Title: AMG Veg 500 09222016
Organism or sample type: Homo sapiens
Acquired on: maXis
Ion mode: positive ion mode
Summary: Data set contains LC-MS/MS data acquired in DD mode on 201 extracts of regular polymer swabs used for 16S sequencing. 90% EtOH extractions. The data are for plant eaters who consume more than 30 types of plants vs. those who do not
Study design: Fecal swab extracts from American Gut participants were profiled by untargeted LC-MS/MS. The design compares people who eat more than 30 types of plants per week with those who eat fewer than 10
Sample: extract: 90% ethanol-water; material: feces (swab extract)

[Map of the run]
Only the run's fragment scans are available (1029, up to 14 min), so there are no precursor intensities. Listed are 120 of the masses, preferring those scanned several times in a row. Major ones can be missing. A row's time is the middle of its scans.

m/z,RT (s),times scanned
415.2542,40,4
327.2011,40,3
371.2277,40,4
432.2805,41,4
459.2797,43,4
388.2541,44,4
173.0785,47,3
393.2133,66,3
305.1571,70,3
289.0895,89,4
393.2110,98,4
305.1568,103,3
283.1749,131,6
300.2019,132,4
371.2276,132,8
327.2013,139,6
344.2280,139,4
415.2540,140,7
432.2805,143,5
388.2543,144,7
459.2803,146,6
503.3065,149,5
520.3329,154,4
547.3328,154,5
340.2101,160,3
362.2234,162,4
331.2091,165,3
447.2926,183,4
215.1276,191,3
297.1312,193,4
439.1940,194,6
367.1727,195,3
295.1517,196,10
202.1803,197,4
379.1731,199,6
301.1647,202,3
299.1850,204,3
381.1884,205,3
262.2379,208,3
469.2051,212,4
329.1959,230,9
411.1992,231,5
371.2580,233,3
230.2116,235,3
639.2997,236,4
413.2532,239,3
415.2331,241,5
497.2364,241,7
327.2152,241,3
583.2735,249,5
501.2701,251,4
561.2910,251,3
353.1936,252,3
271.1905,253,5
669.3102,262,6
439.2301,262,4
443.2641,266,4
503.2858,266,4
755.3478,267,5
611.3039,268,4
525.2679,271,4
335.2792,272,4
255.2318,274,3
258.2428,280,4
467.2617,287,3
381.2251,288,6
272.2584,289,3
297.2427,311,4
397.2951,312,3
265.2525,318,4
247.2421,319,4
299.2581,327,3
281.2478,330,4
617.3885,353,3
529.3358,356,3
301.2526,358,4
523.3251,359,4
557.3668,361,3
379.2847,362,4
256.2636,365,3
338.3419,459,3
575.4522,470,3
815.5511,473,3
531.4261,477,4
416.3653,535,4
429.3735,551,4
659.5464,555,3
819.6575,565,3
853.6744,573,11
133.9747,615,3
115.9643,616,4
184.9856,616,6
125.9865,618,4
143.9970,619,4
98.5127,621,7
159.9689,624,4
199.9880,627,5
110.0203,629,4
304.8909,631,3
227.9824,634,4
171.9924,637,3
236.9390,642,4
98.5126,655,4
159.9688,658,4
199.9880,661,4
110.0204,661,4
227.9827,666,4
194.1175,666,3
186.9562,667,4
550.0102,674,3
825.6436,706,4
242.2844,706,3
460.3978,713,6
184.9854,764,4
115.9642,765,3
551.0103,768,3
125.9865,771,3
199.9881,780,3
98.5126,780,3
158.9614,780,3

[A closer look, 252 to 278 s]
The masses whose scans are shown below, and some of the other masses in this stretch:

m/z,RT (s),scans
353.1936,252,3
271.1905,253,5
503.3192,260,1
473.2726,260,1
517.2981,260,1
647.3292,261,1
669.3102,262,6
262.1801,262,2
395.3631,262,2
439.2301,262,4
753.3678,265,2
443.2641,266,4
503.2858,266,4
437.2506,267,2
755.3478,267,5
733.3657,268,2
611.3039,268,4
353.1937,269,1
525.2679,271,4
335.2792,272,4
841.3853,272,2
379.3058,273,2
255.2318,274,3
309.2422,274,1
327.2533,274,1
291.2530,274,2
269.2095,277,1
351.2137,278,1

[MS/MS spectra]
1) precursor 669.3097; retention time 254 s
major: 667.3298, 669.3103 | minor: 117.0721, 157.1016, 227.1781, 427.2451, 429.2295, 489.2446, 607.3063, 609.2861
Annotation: Small ions: 157.1016 C12H13+. No confident formula. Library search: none.

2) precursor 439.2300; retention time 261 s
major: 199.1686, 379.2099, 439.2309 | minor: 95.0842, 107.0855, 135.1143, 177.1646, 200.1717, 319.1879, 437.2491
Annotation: Likely formula C21H36O8 ([M+Na]+, ion C21H36NaO8+).
Peak formulas, by exact mass:
  m/z 439.2309 C21H36NaO8+ precursor
  m/z 379.2099 C19H32NaO6+ (C2H4O2 lost)
  m/z 319.1879 C17H28NaO4+
  m/z 199.1686 C12H23O2+
  m/z 177.1646 C13H21+
  m/z 107.0855 C8H11+
Structure candidates for C21H36O8 [M+Na]+, most likely first:
  [(2S,3S,4R)-2,3,4-triacetyloxytridecyl] acetate, CCCCCCCCCC(OC(C)=O)C(OC(C)=O)C(COC(C)=O)OC(C)=O (16%)
  [7-acetyloxy-4,4-bis(3-acetyloxypropyl)heptyl] acetate, CC(=O)OCCCC(CCCOC(C)=O)(CCCOC(C)=O)CCCOC(C)=O (9%)
  other (75%)

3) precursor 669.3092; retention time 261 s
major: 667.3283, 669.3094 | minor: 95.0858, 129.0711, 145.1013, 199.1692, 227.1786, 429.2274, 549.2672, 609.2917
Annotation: Ion formula probably C31H50NaO14+. A better scan would help confirm this.
Peak formulas, by exact mass:
  m/z 669.3094 C31H50NaO14+ precursor
  m/z 549.2672 C27H42NaO10+
  m/z 199.1692 C12H23O2+
  m/z 145.1013 C11H13+
  m/z 95.0858 C7H11+

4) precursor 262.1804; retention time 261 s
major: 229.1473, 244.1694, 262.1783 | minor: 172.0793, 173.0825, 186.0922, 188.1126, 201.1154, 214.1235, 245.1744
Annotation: Precursor loses H2O to 244.1694. Tentative formulas, best first: C16H24NO2+, score 0.95. The first would be C16H23NO2 as [M+H]+. Assuming C16H24NO2+: assigned product ions: 244.1694 C16H22NO+, 214.1235 C14H16NO+. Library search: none.

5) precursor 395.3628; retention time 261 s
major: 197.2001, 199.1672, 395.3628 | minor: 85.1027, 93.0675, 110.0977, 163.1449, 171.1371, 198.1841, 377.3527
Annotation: Precursor loses H2O to 377.3527. No confident formula. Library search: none.

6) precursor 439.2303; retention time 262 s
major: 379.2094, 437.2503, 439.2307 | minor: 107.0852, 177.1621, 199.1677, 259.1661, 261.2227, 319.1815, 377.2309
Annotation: Ion formula probably C21H36NaO8+. A better scan would help confirm this.

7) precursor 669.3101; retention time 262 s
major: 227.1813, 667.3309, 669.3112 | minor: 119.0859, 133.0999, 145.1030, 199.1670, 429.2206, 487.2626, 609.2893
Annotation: Ion formula probably C31H50NaO14+. A better scan would help confirm this.

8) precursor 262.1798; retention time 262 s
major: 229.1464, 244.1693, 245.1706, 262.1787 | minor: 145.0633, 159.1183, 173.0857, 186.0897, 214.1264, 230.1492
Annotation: Precursor loses H2O to 244.1693. Tentative formulas, best first: C16H24NO2+, score 0.87. The first would be C16H23NO2 as [M+H]+. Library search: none.

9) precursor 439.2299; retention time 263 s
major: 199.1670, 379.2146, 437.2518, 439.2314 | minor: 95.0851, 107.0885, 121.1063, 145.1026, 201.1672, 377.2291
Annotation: Ion formula probably C21H36NaO8+.

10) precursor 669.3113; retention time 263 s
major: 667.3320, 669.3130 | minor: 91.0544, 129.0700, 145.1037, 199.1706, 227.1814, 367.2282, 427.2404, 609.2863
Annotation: Ion formula probably C31H50NaO14+. A better scan would help confirm this.

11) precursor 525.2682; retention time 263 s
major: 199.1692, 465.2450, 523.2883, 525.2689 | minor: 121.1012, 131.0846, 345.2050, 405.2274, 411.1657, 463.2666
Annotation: Precursor loses C6H12O6 to 345.2050. Small ions: 121.1012 C9H13+. No confident formula. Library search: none.

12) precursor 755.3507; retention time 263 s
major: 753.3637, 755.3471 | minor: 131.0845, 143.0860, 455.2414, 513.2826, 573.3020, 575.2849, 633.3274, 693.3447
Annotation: Small ions: 143.0860 C11H11+. No confident formula. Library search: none.

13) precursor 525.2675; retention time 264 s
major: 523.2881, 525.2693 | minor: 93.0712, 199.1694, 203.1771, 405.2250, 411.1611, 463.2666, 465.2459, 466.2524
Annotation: Precursor loses C2H4O2 to 465.2459. No confident formula. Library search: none.

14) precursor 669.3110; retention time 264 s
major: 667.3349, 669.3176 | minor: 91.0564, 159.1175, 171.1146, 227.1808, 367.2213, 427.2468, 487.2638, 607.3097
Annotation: Small ions: 159.1175 C12H15+. No confident formula. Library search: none.

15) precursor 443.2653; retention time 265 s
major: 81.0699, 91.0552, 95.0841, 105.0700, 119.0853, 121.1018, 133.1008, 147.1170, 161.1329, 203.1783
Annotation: Likely formula C23H38O8 ([M+H]+, ion C23H39O8+).
Peak formulas, by exact mass:
  m/z 161.1329 C12H17+
  m/z 147.1170 C11H15+
  m/z 133.1008 C10H13+
  m/z 121.1018 C9H13+
  m/z 119.0853 C9H11+
  m/z 105.0700 C8H9+
  m/z 91.0552 C7H7+
  m/z 81.0699 C6H9+
Structure candidates for C23H38O8 [M+H]+, most likely first:
  Cochliobolin E, CC(=O)OCC1C2C(COC3OC(CO)C(O)C(O)C3O)=C(C)C1(C)CCC2C(C)C (20%)
  other (80%)

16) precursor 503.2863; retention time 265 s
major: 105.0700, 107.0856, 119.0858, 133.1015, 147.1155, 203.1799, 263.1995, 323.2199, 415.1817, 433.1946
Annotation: Small ions: 133.1015 C10H13+, 119.0858 C9H11+, 107.0856 C8H11+, 105.0700 C8H9+. No confident formula. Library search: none.

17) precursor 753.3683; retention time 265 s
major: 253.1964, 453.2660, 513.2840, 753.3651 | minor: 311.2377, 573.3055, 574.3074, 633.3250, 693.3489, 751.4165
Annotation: Precursor loses C2H4O2 to 693.3489, C6H12O6 to 573.3055. No confident formula. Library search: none.

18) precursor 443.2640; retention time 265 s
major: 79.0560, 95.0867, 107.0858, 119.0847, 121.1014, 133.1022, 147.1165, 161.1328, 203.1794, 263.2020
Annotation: Likely formula C23H38O8 ([M+H]+, ion C23H39O8+).
Peak formulas, by exact mass:
  m/z 263.2020 C17H27O2+
  m/z 203.1794 C15H23+
  m/z 161.1328 C12H17+
  m/z 147.1165 C11H15+
  m/z 133.1022 C10H13+
  m/z 121.1014 C9H13+
  m/z 119.0847 C9H11+
  m/z 107.0858 C8H11+

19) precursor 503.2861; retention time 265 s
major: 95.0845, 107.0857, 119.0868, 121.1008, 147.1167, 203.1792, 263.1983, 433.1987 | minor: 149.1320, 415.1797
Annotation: Small ions: 149.1320 C11H17+, 147.1167 C11H15+, 121.1008 C9H13+, 107.0857 C8H11+. No confident formula. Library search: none. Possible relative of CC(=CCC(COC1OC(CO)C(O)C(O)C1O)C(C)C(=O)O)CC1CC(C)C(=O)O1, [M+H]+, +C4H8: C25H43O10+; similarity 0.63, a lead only.

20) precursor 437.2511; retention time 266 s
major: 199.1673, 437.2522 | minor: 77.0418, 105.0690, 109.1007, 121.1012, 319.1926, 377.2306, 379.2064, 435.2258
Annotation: Ion formula probably C22H38NaO7+.

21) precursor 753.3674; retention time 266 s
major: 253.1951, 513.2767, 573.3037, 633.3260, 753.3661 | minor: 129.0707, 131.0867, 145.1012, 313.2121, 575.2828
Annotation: C41H47F2N8O4+ fits the precursor's mass; [M+H]+ of C41H46F2N8O4. Structure not assigned.
Peak formulas, by exact mass:
  m/z 753.3661 C41H47F2N8O4+ precursor
  m/z 145.1012 C11H13+

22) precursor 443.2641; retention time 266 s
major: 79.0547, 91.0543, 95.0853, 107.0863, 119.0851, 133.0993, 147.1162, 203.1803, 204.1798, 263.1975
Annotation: Ion formula probably C23H39O8+.
Peak formulas, by exact mass:
  m/z 203.1803 C15H23+
  m/z 147.1162 C11H15+
  m/z 119.0851 C9H11+
  m/z 107.0863 C8H11+
  m/z 95.0853 C7H11+
  m/z 91.0543 C7H7+
  m/z 79.0547 C6H7+
Structure candidates for C23H38O8 [M+H]+, most likely first:
  Cochliobolin E, CC(=O)OCC1C2C(COC3OC(CO)C(O)C(O)C3O)=C(C)C1(C)CCC2C(C)C (11%)
  other (89%)

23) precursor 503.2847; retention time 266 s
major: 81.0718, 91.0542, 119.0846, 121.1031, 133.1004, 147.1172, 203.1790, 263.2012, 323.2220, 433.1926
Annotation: Precursor loses C6H12O6 to 323.2220. Small ions: 147.1172 C11H15+, 91.0542 C7H7+. Often a marker: 91.0542 (benzyl or tropylium); isomers are possible. No confident formula. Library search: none.

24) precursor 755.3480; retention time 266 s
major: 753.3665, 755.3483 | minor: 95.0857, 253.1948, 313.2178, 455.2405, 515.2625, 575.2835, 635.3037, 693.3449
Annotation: Precursor loses C6H12O6 to 575.2835. Small ions: 95.0857 C7H11+. No confident formula. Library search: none.

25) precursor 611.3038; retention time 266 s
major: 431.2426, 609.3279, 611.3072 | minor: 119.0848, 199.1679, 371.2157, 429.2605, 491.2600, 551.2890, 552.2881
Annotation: Ion formula probably C29H48NaO12+. A better scan would help confirm this.

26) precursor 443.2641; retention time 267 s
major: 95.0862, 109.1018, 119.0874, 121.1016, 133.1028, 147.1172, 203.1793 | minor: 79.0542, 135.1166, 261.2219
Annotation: Ion formula probably C23H39O8+.
Peak formulas, by exact mass:
  m/z 261.2219 C18H29O+
  m/z 203.1793 C15H23+
  m/z 147.1172 C11H15+
  m/z 135.1166 C10H15+
  m/z 121.1016 C9H13+
  m/z 109.1018 C8H13+
  m/z 95.0862 C7H11+
  m/z 79.0542 C6H7+
Structure candidates for C23H38O8 [M+H]+, most likely first:
  Cochliobolin E, CC(=O)OCC1C2C(COC3OC(CO)C(O)C(O)C3O)=C(C)C1(C)CCC2C(C)C (11%)
  other (89%)

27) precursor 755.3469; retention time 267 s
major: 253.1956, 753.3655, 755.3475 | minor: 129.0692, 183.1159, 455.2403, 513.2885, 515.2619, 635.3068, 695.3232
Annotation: No confident formula. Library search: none.

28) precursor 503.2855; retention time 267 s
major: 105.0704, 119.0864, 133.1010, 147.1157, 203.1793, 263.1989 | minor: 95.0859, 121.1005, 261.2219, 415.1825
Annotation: Small ions: 133.1010 C10H13+, 119.0864 C9H11+, 105.0704 C8H9+, 95.0859 C7H11+. No confident formula. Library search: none.

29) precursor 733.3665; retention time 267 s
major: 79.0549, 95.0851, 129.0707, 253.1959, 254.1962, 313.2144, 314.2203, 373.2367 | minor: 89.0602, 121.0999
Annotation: Small ions: 129.0707 C10H9+, 95.0851 C7H11+, 89.0602 C4H9O2+, 79.0549 C6H7+. Often a marker: 89.0602 (polyethylene glycol unit); isomers are possible. No confident formula. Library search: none.

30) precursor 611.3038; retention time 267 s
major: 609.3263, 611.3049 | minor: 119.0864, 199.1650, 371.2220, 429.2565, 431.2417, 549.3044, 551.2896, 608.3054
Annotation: Ion formula probably C29H48NaO12+. A better scan would help confirm this.

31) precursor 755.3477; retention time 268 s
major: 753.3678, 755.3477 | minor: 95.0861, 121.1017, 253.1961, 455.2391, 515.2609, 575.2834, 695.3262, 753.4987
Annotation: Precursor loses C2H4O2 to 695.3262, C6H12O6 to 575.2834. Small ions: 121.1017 C9H13+, 95.0861 C7H11+. No confident formula. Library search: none.

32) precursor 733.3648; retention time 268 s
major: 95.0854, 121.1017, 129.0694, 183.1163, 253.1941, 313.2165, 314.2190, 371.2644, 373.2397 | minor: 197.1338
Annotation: Small ions: 129.0694 C10H9+, 121.1017 C9H13+, 95.0854 C7H11+. No confident formula. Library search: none.

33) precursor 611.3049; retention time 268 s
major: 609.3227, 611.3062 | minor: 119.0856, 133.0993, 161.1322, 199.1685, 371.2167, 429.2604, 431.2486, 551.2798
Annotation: Ion formula probably C29H48NaO12+. A better scan would help confirm this.

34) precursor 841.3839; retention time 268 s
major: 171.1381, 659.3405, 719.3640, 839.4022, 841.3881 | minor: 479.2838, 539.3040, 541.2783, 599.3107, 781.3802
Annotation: Small ions: 171.1381 C10H19O2+. No confident formula. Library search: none.

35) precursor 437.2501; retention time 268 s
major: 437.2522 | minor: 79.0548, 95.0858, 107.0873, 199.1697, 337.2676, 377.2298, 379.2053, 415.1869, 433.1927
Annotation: Precursor loses C2H4O2 to 377.2298. Small ions: 95.0858 C7H11+, 79.0548 C6H7+. No confident formula. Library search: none.

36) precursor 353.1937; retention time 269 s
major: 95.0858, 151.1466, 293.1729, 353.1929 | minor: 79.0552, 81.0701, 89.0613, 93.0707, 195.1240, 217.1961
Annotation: Composition C17H30NaO6+; not identified further.
Peak formulas, by exact mass:
  m/z 353.1929 C17H30NaO6+ precursor
  m/z 293.1729 C15H26NaO4+ (C2H4O2 lost)
  m/z 217.1961 C16H25+
  m/z 195.1240 C8H19O5+
  m/z 95.0858 C7H11+
  m/z 93.0707 C7H9+
  m/z 81.0701 C6H9+
  m/z 79.0552 C6H7+

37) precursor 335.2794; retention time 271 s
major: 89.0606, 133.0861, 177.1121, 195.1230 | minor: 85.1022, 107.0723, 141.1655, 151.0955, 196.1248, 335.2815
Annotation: Ion formula probably C18H39O5+. The call may need more than this one scan.
Peak formulas, by exact mass:
  m/z 335.2815 C18H39O5+ precursor
  m/z 195.1230 C8H19O5+
  m/z 85.1022 C6H13+
Structure candidates for C18H38O5 [M+H]+, most likely first:
  2-[2-[2-(2-decan-2-yloxyethoxy)ethoxy]ethoxy]ethanol, CCCCCCCCC(C)OCCOCCOCCOCCO (12%)
  2-[2-[2-(2-decoxyethoxy)ethoxy]ethoxy]ethanol, CCCCCCCCCCOCCOCCOCCOCCO (10%)
  other (78%)

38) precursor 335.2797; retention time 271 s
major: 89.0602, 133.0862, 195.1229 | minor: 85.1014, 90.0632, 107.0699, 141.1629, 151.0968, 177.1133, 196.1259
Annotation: Tentatively 2-[2-[2-(2-decoxyethoxy)ethoxy]ethoxy]ethanol, CCCCCCCCCCOCCOCCOCCOCCO or a related isomer (C18H38O5, [M+H]+).
Peak formulas, by exact mass:
  m/z 195.1229 C8H19O5+
  m/z 151.0968 C6H15O4+
  m/z 107.0699 C4H11O3+
  m/z 85.1014 C6H13+

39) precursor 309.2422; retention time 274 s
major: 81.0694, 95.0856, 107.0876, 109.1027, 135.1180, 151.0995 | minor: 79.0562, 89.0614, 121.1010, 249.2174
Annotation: Composition C19H33O3+; not identified further. A better scan would help confirm this.

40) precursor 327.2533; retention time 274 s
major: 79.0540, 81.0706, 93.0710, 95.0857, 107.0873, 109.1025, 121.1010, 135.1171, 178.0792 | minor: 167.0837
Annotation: Composition C19H35O4+; not identified further. This ion alone may not settle the call.
Peak formulas, by exact mass:
  m/z 135.1171 C10H15+
  m/z 121.1010 C9H13+
  m/z 95.0857 C7H11+
  m/z 93.0710 C7H9+
  m/z 81.0706 C6H9+
  m/z 79.0540 C6H7+

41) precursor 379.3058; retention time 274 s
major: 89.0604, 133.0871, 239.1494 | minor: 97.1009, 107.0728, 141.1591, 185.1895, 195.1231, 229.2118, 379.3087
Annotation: Likely formula C20H42O6 ([M+H]+, ion C20H43O6+).
Peak formulas, by exact mass:
  m/z 379.3087 C20H43O6+ precursor
  m/z 239.1494 C10H23O6+
  m/z 195.1231 C8H19O5+
  m/z 185.1895 C12H25O+
  m/z 133.0871 C6H13O3+
  m/z 97.1009 C7H13+
  m/z 89.0604 C4H9O2+
Structure candidates for C20H42O6 [M+H]+, most likely first:
  2-[2-[2-[2-(2-decoxyethoxy)ethoxy]ethoxy]ethoxy]ethanol, CCCCCCCCCCOCCOCCOCCOCCOCCO (33%)
  CC(C)CCCCCCCOCCOCCOCCOCCOCCO (12%)
  CCCCCCCC(C)COCCOCCOCCOCCOCCO (6%)
  CCCCCCC(C)CCOCCOCCOCCOCCOCCO (4%)
  other (45%)

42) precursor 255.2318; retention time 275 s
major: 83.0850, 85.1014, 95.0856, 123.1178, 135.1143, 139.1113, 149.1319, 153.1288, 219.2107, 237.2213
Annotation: Composition C16H31O2+; not identified further.
Peak formulas, by exact mass:
  m/z 237.2213 C16H29O+ (H2O lost)
  m/z 219.2107 C16H27+ (2 H2O lost)
  m/z 139.1113 C9H15O+
  m/z 123.1178 C9H15+
  m/z 95.0856 C7H11+
  m/z 85.1014 C6H13+
  m/z 83.0850 C6H11+

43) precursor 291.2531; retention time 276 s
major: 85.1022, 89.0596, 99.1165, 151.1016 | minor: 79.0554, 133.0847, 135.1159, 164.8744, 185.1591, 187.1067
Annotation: Likely formula C16H34O4 ([M+H]+, ion C16H35O4+). A better scan would help confirm this.
Peak formulas, by exact mass:
  m/z 99.1165 C7H15+
  m/z 85.1022 C6H13+
Structure candidates for C16H34O4 [M+H]+, most likely first:
  2-[2-(2-decoxyethoxy)ethoxy]ethanol, CCCCCCCCCCOCCOCCOCCO (28%)
  2-[2-[2-(3-methylnonoxy)ethoxy]ethoxy]ethanol, CCCCCCC(C)CCOCCOCCOCCO (3%)
  other (69%)

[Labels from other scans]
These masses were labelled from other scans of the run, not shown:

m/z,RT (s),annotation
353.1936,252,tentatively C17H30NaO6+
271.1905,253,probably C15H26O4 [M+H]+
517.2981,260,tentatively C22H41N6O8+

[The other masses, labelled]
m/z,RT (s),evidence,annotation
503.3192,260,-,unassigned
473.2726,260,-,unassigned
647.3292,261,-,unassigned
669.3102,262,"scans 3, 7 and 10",tentatively C31H50NaO14+
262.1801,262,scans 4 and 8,unassigned
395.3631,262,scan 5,unassigned
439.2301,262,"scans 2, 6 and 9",probably C21H36O8 [M+Na]+
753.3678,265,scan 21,probably C41H46F2N8O4 [M+H]+
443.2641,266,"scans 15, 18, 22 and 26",probably C23H38O8 [M+H]+
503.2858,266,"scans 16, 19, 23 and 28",unassigned
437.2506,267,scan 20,tentatively C22H38NaO7+
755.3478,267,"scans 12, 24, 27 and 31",unassigned
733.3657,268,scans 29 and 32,unassigned
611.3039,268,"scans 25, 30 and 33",tentatively C29H48NaO12+
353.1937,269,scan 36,C17H30NaO6+
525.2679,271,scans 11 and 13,unassigned
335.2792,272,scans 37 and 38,"tentatively 2-[2-[2-(2-decoxyethoxy)ethoxy]ethoxy]ethanol or an isomer, C18H38O5 [M+H]+, usually a lab contaminant"
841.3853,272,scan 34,unassigned
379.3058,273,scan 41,probably C20H42O6 [M+H]+
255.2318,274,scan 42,C16H31O2+
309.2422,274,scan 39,probably C19H33O3+
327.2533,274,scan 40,probably C19H35O4+
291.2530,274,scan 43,probably C16H34O4 [M+H]+
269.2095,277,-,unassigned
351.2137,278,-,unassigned